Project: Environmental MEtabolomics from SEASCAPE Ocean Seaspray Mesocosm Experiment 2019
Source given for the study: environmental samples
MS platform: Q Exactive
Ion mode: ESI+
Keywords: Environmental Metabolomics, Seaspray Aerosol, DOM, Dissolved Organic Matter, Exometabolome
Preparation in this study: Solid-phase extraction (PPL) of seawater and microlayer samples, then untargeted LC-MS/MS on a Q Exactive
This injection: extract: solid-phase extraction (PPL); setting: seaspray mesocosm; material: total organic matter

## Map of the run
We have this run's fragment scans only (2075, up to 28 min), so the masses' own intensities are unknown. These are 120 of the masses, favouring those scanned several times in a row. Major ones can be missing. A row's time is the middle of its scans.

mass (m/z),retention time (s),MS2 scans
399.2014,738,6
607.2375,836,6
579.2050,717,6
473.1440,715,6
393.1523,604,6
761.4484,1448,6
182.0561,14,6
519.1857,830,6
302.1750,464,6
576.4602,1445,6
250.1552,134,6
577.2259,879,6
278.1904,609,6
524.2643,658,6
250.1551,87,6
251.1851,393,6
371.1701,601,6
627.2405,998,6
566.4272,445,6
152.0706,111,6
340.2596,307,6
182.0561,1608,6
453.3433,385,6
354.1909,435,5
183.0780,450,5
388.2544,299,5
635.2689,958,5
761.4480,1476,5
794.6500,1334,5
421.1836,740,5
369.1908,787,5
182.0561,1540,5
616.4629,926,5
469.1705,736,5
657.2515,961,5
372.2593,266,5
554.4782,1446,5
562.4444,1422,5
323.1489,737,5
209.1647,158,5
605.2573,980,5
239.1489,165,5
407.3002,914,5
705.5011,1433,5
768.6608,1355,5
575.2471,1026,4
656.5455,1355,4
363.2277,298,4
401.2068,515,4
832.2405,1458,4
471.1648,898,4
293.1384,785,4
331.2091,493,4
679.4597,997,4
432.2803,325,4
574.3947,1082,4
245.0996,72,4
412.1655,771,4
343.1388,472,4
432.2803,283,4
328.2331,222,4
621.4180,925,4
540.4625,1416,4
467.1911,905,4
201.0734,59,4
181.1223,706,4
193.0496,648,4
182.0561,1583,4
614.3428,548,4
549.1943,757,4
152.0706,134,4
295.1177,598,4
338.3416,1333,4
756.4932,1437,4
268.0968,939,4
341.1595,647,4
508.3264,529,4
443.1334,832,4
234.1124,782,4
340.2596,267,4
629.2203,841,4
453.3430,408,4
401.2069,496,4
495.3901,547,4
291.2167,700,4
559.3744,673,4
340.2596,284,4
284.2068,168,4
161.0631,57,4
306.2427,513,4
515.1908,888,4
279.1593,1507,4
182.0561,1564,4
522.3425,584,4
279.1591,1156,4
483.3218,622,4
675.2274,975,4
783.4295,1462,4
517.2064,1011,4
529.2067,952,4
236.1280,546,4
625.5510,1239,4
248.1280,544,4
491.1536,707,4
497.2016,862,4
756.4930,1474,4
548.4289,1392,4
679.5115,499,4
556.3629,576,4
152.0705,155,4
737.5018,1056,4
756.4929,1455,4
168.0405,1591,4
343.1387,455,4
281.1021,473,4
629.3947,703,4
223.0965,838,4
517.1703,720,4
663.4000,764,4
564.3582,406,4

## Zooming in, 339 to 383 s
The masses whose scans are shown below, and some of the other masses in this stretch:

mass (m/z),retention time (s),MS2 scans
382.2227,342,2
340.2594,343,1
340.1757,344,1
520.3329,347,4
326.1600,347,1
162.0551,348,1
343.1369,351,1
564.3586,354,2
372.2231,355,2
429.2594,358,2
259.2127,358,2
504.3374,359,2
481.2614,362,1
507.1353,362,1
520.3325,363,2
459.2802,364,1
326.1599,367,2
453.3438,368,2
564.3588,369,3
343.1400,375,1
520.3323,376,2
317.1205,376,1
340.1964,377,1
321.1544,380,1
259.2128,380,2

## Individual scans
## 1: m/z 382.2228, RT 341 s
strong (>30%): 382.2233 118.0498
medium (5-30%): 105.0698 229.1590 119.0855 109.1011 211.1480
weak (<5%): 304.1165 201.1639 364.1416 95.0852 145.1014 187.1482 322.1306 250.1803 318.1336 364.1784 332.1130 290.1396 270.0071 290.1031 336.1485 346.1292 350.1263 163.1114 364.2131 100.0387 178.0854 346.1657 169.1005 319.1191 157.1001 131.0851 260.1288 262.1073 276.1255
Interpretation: Best ion formula, uncertain: C20H32NO6+.
Peaks: m/z 382.2233 precursor; m/z 250.1803 C15H24NO2+; m/z 229.1590 C16H21O+; m/z 201.1639 C15H21+; m/z 187.1482 C14H19+; m/z 178.0854 C10H12NO2+; m/z 169.1005 C13H13+; m/z 163.1114 C11H15O+; m/z 157.1001 C12H13+; m/z 145.1014 C11H13+; m/z 131.0851 C10H11+; m/z 119.0855 C9H11+; m/z 118.0498 C4H8NO3+; m/z 109.1011 C8H13+; m/z 105.0698 C8H9+; m/z 100.0387 C4H6NO2+; m/z 95.0852 C7H11+

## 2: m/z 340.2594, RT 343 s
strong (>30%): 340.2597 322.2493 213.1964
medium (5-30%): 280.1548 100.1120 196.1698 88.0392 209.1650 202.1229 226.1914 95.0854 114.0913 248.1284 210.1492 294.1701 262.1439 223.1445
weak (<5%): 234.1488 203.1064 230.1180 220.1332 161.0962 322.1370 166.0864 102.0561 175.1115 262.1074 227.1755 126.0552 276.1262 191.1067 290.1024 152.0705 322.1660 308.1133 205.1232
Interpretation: C18H34N3O3+; most likely C18H33N3O3 as [M+H]+. No structure assigned.
Peaks: m/z 340.2597 precursor; m/z 322.2493 C18H32N3O2+; m/z 226.1914 C12H24N3O+; m/z 223.1445 C12H19N2O2+; m/z 213.1964 C12H25N2O+; m/z 210.1492 C12H20NO2+; m/z 209.1650 C12H21N2O+; m/z 196.1698 C12H22NO+; m/z 161.0962 C11H13O+; m/z 114.0913 C6H12NO+; m/z 100.1120 C6H14N+; m/z 95.0854 C7H11+; m/z 88.0392 C3H6NO2+
Ranked candidates for C18H33N3O3 [M+H]+: O=C1CCCCCNC(=O)CCCCC(=O)NCCCCCCN1 (in silico): 15%; O=C1CCCCCNC(=O)CCCCCNC(=O)CCCCCN1: 8%; none of these: 77%

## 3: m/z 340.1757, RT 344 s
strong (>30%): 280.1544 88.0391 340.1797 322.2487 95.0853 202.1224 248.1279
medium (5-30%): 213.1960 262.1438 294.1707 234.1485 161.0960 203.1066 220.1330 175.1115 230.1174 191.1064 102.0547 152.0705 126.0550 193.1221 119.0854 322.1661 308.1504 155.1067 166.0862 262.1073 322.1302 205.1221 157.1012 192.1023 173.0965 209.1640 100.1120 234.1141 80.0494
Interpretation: C17H26NO6+; most likely C17H25NO6 as [M+H]+. No structure assigned. Class: Carboxylic acids and derivatives.
Peaks: m/z 294.1707 C16H24NO4+; m/z 280.1544 C15H22NO4+; m/z 262.1438 C15H20NO3+; m/z 262.1073 C14H16NO4+; m/z 248.1279 C14H18NO3+; m/z 234.1485 C14H20NO2+; m/z 230.1174 C14H16NO2+; m/z 220.1330 C13H18NO2+; m/z 205.1221 C13H17O2+; m/z 203.1066 C13H15O2+; m/z 202.1224 C13H16NO+; m/z 193.1221 C12H17O2+; m/z 192.1023 C11H14NO2+; m/z 191.1064 C12H15O2+; m/z 175.1115 C12H15O+; m/z 173.0965 C12H13O+; m/z 166.0862 C9H12NO2+; m/z 161.0960 C11H13O+; m/z 157.1012 C12H13+; m/z 155.1067 C9H15O2+; m/z 152.0705 C8H10NO2+; m/z 126.0550 C6H8NO2+; m/z 119.0854 C9H11+; m/z 102.0547 C4H8NO2+; m/z 100.1120 C6H14N+; m/z 95.0853 C7H11+; m/z 88.0391 C3H6NO2+; m/z 80.0494 C5H6N+

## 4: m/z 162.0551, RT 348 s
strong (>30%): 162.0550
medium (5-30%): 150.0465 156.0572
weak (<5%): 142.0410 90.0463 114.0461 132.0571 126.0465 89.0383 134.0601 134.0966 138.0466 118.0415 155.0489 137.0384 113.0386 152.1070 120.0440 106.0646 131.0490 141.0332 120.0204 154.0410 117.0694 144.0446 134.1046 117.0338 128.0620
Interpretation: Composition C9H8NO2+; not identified further.

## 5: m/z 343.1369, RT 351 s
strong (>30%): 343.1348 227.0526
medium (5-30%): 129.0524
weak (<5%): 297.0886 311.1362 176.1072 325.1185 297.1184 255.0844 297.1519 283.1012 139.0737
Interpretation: C14H24NaO8+; most likely C14H24O8 as [M+Na]+. No structure assigned.
Peaks: m/z 343.1348 precursor; m/z 227.0526 C8H12NaO6+; m/z 129.0524 C4H10NaO3+

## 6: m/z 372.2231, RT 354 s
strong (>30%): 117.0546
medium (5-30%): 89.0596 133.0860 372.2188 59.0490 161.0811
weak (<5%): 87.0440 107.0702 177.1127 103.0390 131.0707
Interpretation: Likely COC(=O)COCCOCCOCCOCCOCCOCCO (C15H30O9, [M+NH4]+). Class: Carboxylic acids and derivatives.
Peaks: m/z 372.2188 precursor; m/z 161.0811 C7H13O4+; m/z 133.0860 C6H13O3+ from *CCOCCOCCO; m/z 117.0546 C5H9O3+; m/z 89.0596 C4H9O2+ from *CCOCCO; m/z 59.0490 C3H7O+
Ranked candidates for C15H30O9 [M+NH4]+: COC(=O)COCCOCCOCCOCCOCCOCCO: 73%; O=C(O)CCOCCOCCOCCOCCOCCOCCO: 5%; none of these: 22%

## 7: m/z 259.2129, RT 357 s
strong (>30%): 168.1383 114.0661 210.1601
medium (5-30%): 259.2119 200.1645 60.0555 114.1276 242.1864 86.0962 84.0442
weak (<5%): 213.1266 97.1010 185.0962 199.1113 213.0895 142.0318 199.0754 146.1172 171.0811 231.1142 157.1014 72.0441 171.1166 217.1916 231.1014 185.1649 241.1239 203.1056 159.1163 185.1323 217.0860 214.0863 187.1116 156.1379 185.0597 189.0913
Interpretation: C12H27N4O2+; most likely C12H26N4O2 as [M+H]+. No structure assigned. Class: Carboxylic acids and derivatives.
Peaks: m/z 259.2119 precursor; m/z 242.1864 C12H24N3O2+; m/z 210.1601 C11H20N3O+; m/z 200.1645 C11H22NO2+; m/z 168.1383 C10H18NO+; m/z 114.1276 C7H16N+; m/z 114.0661 C4H8N3O+; m/z 86.0962 C5H12N+; m/z 84.0442 C4H6NO+

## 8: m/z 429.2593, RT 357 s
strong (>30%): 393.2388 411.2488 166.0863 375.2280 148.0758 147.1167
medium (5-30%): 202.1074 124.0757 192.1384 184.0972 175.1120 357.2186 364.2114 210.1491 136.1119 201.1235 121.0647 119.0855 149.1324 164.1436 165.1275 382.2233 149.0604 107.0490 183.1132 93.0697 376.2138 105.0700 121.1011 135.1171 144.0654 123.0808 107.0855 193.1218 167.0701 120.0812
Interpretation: C21H37N2O7+; most likely C21H36N2O7 as [M+H]+. No structure assigned.
Peaks: m/z 411.2488 C21H35N2O6+; m/z 393.2388 C21H33N2O5+; m/z 382.2233 C20H32NO6+; m/z 375.2280 C21H31N2O4+; m/z 364.2114 C20H30NO5+; m/z 210.1491 C12H20NO2+; m/z 202.1074 C9H16NO4+; m/z 201.1235 C9H17N2O3+; m/z 193.1218 C12H17O2+; m/z 192.1384 C12H18NO+; m/z 184.0972 C9H14NO3+; m/z 183.1132 C9H15N2O2+; m/z 175.1120 C12H15O+; m/z 167.0701 C9H11O3+; m/z 166.0863 C9H12NO2+; m/z 165.1275 C11H17O+; m/z 164.1436 C11H18N+; m/z 149.1324 C11H17+; m/z 149.0604 C9H9O2+; m/z 148.0758 C9H10NO+; m/z 147.1167 C11H15+; m/z 144.0654 C6H10NO3+; m/z 136.1119 C9H14N+; m/z 135.1171 C10H15+; m/z 124.0757 C7H10NO+; m/z 123.0808 C8H11O+; m/z 121.1011 C9H13+; m/z 121.0647 C8H9O+; m/z 120.0812 C8H10N+; m/z 119.0855 C9H11+; m/z 107.0855 C8H11+; m/z 107.0490 C7H7O+; m/z 105.0700 C8H9+; m/z 93.0697 C7H9+

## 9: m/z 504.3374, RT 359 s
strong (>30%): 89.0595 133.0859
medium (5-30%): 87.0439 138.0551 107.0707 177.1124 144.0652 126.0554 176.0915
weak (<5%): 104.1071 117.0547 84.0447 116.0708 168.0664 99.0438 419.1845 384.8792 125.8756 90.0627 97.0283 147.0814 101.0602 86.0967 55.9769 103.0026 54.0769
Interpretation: C22H50NO11+; most likely C22H46O11 as [M+NH4]+. No structure assigned. Class: Organooxygen compounds.
Peaks: m/z 177.1124 C8H17O4+; m/z 176.0915 C7H14NO4+; m/z 133.0859 C6H13O3+; m/z 117.0547 C5H9O3+; m/z 107.0707 C4H11O3+; m/z 89.0595 C4H9O2+; m/z 87.0439 C4H7O2+
Ranked candidates for C22H46O11 [M+NH4]+: CCOCCOCCOCCOCCOCCOCCOCCOCCOCCOCCO: 10%; OCCOCCOCCOCCOCCCCOCCOCCOCCOCCOCCO: 7%; none of these: 83%

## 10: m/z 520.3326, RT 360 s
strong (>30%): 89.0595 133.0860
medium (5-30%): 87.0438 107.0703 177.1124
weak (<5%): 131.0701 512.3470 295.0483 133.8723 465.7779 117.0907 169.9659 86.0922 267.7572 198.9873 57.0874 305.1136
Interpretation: Formula C22H46O12, ion [M+NH4]+. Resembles undecaethylene glycol (OCCOCCOCCOCCOCCOCCOCCOCCOCCOCCOCCO) but not peak for peak; possibly an isomer. (Organooxygen compounds).
Peaks: m/z 177.1124 C8H17O4+; m/z 133.0860 C6H13O3+; m/z 131.0701 C6H11O3+; m/z 89.0595 C4H9O2+; m/z 87.0438 C4H7O2+

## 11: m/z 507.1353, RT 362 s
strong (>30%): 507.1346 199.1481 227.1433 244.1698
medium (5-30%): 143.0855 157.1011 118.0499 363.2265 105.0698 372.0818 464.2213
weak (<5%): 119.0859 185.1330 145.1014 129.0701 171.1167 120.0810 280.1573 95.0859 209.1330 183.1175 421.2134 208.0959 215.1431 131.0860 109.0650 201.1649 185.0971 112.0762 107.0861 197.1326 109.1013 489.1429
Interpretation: By mass alone: 171.1167 C13H15+, 157.1011 C12H13+, 145.1014 C11H13+, 143.0855 C11H11+, 129.0701 C10H9+, 120.0810 C8H10N+, 119.0859 C9H11+, 118.0499 C4H8NO3+, 105.0698 C8H9+.

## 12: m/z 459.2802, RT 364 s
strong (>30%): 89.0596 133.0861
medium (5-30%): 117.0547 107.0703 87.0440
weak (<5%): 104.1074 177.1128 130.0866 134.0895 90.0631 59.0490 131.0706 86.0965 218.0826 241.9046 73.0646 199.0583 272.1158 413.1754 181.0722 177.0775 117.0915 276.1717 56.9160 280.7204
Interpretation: Likely decaethylene glycol, OCCOCCOCCOCCOCCOCCOCCOCCOCCOCCO (C20H42O11, [M+H]+). Class: Organooxygen compounds.
Peaks: m/z 133.0861 C6H13O3+ from *CCOCCOCCO; m/z 117.0547 C5H9O3+; m/z 107.0703 C4H11O3+ from *OCCOCCO; m/z 89.0596 C4H9O2+ from *CCOCCO; m/z 87.0440 C4H7O2+
Ranked candidates for C20H42O11 [M+H]+: decaethylene glycol, OCCOCCOCCOCCOCCOCCOCCOCCOCCOCCO: 77%; none of these: 23%

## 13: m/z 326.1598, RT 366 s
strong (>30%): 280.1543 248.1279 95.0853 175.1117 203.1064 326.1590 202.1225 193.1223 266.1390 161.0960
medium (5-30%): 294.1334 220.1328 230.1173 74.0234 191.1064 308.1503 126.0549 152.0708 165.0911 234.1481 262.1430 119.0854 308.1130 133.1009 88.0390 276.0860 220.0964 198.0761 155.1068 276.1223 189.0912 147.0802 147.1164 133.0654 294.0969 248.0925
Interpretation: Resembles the [M+H]+ spectrum of 3-Pyrrolidineacetic acid, 2-carboxy-4-[(1Z,3E,5R)-5-carboxy-1-methyl-1,3-hexadien-1-yl]-, (2S,3S,4S)- (CC(=CC=CC(C)C(=O)O)C1CNC(C(=O)O)C1CC(=O)O, m/z 312.1442); the precursor differs by +CH2. (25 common, 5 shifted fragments) Formula C16H23NO6, [M+H]+. The link is tentative.
Peaks: m/z 326.1590 precursor; m/z 294.1334 C15H20NO5+; m/z 280.1543 C15H22NO4+; m/z 276.1223 C15H18NO4+; m/z 266.1390 C14H20NO4+; m/z 262.1430 C15H20NO3+; m/z 248.1279 C14H18NO3+; m/z 234.1481 C14H20NO2+; m/z 230.1173 C14H16NO2+; m/z 220.1328 C13H18NO2+; m/z 203.1064 C13H15O2+; m/z 202.1225 C13H16NO+; m/z 198.0761 C9H12NO4+; m/z 193.1223 C12H17O2+; m/z 191.1064 C12H15O2+; m/z 189.0912 C12H13O2+; m/z 175.1117 C12H15O+; m/z 165.0911 C10H13O2+; m/z 161.0960 C11H13O+; m/z 155.1068 C9H15O2+; m/z 152.0708 C8H10NO2+; m/z 147.1164 C11H15+; m/z 147.0802 C10H11O+; m/z 133.1009 C10H13+; m/z 133.0654 C9H9O+; m/z 126.0549 C6H8NO2+; m/z 119.0854 C9H11+; m/z 95.0853 C7H11+; m/z 88.0390 C3H6NO2+

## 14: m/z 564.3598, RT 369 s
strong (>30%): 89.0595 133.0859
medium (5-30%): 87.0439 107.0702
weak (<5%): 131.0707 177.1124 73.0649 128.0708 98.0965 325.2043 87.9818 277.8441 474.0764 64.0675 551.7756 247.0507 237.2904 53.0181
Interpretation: Formula C24H50O13, ion [M+NH4]+. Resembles dodecaethylene glycol (OCCOCCOCCOCCOCCOCCOCCOCCOCCOCCOCCOCCO) but not peak for peak; possibly an isomer. Compound class: Organic oxygen compounds / Organooxygen compounds.
Peaks: m/z 177.1124 C8H17O4+; m/z 133.0859 C6H13O3+; m/z 131.0707 C6H11O3+; m/z 89.0595 C4H9O2+; m/z 87.0439 C4H7O2+; m/z 73.0649 C4H9O+

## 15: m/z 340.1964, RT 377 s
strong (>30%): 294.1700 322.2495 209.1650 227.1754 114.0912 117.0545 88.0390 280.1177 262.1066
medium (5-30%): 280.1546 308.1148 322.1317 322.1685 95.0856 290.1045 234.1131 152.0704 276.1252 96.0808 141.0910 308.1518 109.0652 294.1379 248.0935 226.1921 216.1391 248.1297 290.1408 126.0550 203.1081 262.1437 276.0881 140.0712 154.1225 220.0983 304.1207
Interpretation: By mass alone: 126.0550 C6H8NO2+, 117.0545 C5H9O3+, 114.0912 C6H12NO+, 109.0652 C7H9O+, 96.0808 C6H10N+, 95.0856 C7H11+, 88.0390 C3H6NO2+.

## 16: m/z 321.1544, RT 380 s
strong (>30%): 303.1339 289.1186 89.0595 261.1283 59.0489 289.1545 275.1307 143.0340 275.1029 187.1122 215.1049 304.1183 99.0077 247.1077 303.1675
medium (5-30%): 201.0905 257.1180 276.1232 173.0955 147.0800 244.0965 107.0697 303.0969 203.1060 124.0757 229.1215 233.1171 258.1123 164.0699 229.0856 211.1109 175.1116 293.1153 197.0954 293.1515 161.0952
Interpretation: C14H25O8+; most likely C14H24O8 as [M+H]+. No structure assigned.

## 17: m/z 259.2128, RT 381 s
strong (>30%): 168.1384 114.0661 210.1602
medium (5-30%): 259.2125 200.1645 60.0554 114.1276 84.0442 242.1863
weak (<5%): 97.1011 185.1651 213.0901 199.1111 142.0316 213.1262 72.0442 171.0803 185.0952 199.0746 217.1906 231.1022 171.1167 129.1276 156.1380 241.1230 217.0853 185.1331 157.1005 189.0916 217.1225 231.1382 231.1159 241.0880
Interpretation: C12H27N4O2+; most likely C12H26N4O2 as [M+H]+. No structure assigned. Class: Carboxylic acids and derivatives.
Peaks: m/z 259.2125 precursor; m/z 242.1863 C12H24N3O2+; m/z 210.1602 C11H20N3O+; m/z 200.1645 C11H22NO2+; m/z 168.1384 C10H18NO+; m/z 114.1276 C7H16N+; m/z 114.0661 C4H8N3O+; m/z 84.0442 C4H6NO+

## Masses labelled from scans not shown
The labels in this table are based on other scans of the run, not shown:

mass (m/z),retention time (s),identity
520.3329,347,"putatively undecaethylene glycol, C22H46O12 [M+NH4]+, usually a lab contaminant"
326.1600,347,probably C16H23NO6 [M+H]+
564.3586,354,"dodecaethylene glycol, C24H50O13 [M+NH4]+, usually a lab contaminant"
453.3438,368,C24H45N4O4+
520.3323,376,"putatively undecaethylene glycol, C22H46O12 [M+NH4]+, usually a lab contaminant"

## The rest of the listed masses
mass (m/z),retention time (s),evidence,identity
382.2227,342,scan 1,tentatively C20H32NO6+
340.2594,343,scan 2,probably C18H33N3O3 [M+H]+
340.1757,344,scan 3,probably C17H25NO6 [M+H]+
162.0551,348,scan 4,probably C9H8NO2+
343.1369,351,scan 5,probably C14H24O8 [M+Na]+
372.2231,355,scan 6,"likely COC(=O)COCCOCCOCCOCCOCCOCCO, C15H30O9 [M+NH4]+, usually a lab contaminant"
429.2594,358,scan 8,probably C21H36N2O7 [M+H]+
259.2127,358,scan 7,probably C12H26N4O2 [M+H]+
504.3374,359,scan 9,"probably C22H46O11 [M+NH4]+, in a PEG-type series, so probably a contaminant"
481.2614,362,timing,"probably [M+Na]+ of the molecule that gives 459.2802 (likely decaethylene glycol), usually a lab contaminant"
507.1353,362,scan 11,no label
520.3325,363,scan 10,"tentatively undecaethylene glycol or an isomer, C22H46O12 [M+NH4]+, usually a lab contaminant"
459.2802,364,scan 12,"likely decaethylene glycol, C20H42O11 [M+H]+, usually a lab contaminant"
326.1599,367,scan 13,probably C16H23NO6 [M+H]+
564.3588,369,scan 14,"tentatively dodecaethylene glycol or an isomer, C24H50O13 [M+NH4]+, usually a lab contaminant"
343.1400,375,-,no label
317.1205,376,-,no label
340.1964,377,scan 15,no label
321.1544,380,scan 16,probably C14H24O8 [M+H]+
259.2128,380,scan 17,probably C12H26N4O2 [M+H]+

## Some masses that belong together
- At 364 s, 2 masses probably come from one molecule, likely decaethylene glycol (C20H42O11), usually a lab contaminant: 459.2802 [M+H]+ and 481.2614 [M+Na]+.